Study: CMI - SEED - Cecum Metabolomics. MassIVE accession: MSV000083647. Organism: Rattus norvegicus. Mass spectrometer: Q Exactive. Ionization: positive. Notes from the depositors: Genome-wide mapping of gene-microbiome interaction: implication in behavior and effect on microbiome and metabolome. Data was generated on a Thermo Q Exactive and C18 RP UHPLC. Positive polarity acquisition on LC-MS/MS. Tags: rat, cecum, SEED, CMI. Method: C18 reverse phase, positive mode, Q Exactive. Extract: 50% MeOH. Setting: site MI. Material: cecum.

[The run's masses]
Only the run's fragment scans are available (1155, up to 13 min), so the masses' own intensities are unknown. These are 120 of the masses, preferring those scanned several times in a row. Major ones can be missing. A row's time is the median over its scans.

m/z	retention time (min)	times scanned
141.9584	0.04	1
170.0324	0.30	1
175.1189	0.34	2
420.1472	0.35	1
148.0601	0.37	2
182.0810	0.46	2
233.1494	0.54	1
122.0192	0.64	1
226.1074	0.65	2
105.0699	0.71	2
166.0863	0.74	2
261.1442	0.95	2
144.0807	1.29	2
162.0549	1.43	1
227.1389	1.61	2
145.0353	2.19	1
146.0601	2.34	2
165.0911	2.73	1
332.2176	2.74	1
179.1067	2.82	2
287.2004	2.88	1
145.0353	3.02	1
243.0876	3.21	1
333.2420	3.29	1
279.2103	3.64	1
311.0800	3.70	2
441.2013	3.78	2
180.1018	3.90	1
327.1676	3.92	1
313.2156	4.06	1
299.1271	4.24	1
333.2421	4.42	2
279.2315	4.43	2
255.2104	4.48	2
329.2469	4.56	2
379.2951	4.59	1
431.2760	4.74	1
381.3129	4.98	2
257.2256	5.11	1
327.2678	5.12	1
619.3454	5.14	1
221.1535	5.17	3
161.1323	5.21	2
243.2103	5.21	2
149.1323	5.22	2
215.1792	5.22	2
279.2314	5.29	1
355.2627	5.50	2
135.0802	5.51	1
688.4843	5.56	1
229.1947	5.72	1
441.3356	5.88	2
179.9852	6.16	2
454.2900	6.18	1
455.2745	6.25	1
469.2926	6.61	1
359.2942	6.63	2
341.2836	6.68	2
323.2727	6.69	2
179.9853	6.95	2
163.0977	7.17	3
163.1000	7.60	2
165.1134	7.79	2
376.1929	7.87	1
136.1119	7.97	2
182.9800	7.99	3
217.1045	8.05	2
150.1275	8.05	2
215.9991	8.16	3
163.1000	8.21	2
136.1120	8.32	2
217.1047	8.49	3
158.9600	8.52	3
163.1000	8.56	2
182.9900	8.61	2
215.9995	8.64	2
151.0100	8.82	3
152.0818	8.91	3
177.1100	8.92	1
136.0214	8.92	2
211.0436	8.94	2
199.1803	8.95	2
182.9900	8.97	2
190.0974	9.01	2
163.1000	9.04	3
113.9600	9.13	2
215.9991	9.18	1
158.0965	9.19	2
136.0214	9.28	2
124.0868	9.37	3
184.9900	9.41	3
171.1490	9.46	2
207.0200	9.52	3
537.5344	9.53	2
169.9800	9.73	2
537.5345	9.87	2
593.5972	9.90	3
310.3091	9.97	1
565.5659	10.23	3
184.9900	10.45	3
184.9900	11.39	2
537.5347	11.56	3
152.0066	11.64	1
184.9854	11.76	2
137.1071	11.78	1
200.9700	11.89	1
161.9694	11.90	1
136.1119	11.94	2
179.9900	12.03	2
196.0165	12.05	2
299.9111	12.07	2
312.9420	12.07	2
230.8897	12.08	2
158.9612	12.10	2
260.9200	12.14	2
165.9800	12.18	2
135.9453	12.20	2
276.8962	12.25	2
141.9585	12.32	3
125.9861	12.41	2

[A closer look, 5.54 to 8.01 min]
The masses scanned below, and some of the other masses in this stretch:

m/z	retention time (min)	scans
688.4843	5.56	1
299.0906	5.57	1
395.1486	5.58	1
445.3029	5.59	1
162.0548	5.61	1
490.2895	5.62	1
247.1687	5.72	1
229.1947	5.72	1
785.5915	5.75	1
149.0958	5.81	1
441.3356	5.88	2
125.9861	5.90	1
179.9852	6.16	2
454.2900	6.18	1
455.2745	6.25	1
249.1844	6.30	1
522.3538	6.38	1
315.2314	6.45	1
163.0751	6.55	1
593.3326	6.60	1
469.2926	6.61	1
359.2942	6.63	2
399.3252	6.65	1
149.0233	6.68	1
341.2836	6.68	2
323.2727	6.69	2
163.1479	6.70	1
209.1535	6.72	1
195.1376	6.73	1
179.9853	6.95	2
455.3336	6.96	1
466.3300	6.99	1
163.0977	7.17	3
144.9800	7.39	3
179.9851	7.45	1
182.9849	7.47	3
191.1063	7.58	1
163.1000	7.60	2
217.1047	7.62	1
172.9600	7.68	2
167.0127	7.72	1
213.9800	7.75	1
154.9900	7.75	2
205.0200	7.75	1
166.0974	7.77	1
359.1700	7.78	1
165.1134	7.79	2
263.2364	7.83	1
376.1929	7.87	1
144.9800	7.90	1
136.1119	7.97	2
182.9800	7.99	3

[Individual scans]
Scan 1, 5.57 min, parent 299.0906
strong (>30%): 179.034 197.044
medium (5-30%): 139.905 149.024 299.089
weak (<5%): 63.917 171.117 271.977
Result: Best ion formula, uncertain: C17H15O5+. Estimated probability 0.51.

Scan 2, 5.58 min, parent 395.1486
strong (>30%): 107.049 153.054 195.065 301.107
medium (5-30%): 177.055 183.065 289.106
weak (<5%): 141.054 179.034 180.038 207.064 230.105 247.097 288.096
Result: Tentatively COc1cc(O)c(Cc2ccccc2O)c(O)c1C(=O)CCc1ccc(O)cc1 (C23H22O6, [M+H]+). Estimated probability 0.59. Class: Diarylheptanoids.
Structure candidates for C23H22O6 [M+H]+, most likely first:
  COc1cc(O)c(Cc2ccccc2O)c(O)c1C(=O)CCc1ccc(O)cc1 0.59
  none of these 0.41

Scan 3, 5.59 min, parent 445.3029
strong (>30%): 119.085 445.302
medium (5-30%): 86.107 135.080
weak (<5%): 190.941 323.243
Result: Best ion formula, uncertain: C24H42N2NaO4+. Estimated probability 0.55.

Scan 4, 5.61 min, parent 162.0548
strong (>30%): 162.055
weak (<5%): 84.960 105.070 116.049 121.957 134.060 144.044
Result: Precursor loses H2O to 144.044, CO to 134.060, CH2O2 to 116.049. C9H8NO2+; most likely C9H7NO2 as [M+H]+. No structure assigned. Estimated probability 0.89.

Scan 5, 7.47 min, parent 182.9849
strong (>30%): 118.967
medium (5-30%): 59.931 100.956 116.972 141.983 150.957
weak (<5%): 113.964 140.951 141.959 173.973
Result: Likely inorganic or metal-containing ion. Estimated probability 0.80.

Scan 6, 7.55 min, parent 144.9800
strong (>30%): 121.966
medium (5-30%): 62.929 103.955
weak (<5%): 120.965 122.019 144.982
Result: Likely inorganic or metal-containing ion. This scan alone may not settle the call. Estimated probability 0.78.

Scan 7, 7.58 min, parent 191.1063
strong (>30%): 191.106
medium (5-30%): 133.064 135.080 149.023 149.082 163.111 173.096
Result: Precursor loses H2O to 173.096, CO to 163.111. C12H15O2+; most likely C12H14O2 as [M+H]+. No structure assigned. Estimated probability 0.81.

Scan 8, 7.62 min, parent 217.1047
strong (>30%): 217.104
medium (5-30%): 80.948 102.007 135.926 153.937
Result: Likely inorganic or metal-containing ion. This scan alone may not settle the call. Estimated probability 0.78.

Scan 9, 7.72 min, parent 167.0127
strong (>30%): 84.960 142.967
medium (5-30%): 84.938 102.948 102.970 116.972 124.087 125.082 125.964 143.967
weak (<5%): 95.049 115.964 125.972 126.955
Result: Likely inorganic or metal-containing ion. This scan alone may not settle the call. Estimated probability 0.78.

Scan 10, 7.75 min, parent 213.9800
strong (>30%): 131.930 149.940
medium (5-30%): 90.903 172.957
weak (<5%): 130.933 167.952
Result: Likely inorganic or metal-containing ion. Estimated probability 0.80.

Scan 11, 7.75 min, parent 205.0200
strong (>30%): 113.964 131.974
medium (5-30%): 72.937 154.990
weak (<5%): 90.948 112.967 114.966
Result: Likely inorganic or metal-containing ion. Estimated probability 0.80.

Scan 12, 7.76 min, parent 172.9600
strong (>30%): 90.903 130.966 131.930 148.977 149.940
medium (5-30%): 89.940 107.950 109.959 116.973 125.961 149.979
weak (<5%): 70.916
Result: Likely inorganic or metal-containing ion. Estimated probability 0.80.

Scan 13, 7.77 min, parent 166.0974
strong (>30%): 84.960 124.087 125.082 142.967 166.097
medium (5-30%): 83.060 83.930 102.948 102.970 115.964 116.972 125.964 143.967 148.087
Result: Precursor loses H2O to 148.087, C2H2O to 124.087. C8H12N3O+; most likely C8H11N3O as [M+H]+. No structure assigned. Some main peaks are unassigned, so the spectrum may be mixed.

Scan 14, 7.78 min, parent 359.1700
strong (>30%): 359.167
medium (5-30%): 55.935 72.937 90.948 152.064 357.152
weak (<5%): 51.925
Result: Probably not a sample metabolite as such: iron adduct ion, FeC17H35O2S+. This scan alone may not settle the call. Estimated probability 0.80.

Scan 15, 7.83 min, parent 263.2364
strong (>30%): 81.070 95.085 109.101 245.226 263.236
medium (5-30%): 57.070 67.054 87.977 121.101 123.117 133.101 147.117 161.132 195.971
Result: Precursor loses H2O to 245.226. Composition C18H31O+; not identified further. Estimated probability 1.00. Class: Fatty Acyls.

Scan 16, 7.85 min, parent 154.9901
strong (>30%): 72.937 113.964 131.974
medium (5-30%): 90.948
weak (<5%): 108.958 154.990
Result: Likely inorganic or metal-containing ion. Estimated probability 0.80.

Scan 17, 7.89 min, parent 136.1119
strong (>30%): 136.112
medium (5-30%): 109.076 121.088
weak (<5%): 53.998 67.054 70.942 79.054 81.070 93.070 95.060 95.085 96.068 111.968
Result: Composition C9H14N+; not identified further.

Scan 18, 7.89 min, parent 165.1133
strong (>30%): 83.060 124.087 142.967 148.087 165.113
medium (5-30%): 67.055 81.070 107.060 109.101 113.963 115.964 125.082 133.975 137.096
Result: Precursor loses NH3 to 148.087. Best ion formula, uncertain: C8H13N4+. Estimated probability 0.80.

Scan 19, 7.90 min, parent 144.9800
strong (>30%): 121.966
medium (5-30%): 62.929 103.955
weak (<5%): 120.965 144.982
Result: Likely inorganic or metal-containing ion. This scan alone may not settle the call. Estimated probability 0.78.

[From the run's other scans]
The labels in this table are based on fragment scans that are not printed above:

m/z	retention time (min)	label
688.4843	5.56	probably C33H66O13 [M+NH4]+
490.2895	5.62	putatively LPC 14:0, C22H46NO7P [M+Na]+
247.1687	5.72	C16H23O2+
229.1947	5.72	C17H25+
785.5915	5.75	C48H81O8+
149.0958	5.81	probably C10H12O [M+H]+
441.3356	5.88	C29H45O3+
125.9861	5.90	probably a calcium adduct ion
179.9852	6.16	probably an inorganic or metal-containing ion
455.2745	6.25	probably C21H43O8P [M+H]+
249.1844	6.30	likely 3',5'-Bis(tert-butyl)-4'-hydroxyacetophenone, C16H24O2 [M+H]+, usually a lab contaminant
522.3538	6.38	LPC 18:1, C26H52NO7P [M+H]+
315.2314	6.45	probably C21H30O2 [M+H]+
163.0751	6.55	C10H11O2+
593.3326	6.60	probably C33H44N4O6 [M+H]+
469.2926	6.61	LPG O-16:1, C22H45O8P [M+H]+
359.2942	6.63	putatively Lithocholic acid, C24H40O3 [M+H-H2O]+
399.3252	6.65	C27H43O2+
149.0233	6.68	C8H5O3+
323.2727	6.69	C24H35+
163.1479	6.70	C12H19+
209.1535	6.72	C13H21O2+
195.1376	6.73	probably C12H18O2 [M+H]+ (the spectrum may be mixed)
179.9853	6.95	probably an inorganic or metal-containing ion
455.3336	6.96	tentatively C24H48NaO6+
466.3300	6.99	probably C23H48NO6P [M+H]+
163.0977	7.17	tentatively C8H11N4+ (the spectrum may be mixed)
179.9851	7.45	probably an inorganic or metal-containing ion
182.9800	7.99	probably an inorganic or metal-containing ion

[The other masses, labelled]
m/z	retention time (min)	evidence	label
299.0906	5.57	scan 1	tentatively C17H15O5+
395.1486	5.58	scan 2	tentatively COc1cc(O)c(Cc2ccccc2O)c(O)c1C(=O)CCc1ccc(O)cc1, C23H22O6 [M+H]+
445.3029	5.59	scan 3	tentatively C24H42N2NaO4+
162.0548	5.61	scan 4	probably C9H7NO2 [M+H]+
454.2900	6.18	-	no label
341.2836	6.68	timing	probably [M+H-2H2O]+ of the molecule that gives 359.2942 (putatively Lithocholic acid)
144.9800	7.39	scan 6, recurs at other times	probably an inorganic or metal-containing ion (perhaps background, or a peak's tail)
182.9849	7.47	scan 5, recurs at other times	probably an inorganic or metal-containing ion (perhaps background, or a peak's tail)
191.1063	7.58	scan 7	probably C12H14O2 [M+H]+
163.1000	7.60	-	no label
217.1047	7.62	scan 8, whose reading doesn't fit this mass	no label
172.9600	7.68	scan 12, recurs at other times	probably an inorganic or metal-containing ion (perhaps background, or a peak's tail)
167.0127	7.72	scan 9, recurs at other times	probably an inorganic or metal-containing ion (perhaps background, or a peak's tail)
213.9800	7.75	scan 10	probably an inorganic or metal-containing ion
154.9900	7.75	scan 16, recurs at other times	probably an inorganic or metal-containing ion (perhaps background, or a peak's tail)
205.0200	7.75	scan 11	probably an inorganic or metal-containing ion
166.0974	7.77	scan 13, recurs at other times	probably C8H11N3O [M+H]+ (the spectrum may be mixed) (perhaps background, or a peak's tail)
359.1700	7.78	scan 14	probably an iron adduct ion
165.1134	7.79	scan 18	tentatively C8H13N4+
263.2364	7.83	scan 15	C18H31O+
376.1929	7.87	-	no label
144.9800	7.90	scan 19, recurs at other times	probably an inorganic or metal-containing ion (perhaps background, or a peak's tail)
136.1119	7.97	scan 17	probably C9H14N+

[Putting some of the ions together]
- At 6.63 min, 2 masses probably come from one molecule, putatively Lithocholic acid (C24H40O3): 359.2942 [M+H-H2O]+ and 341.2836 [M+H-2H2O]+.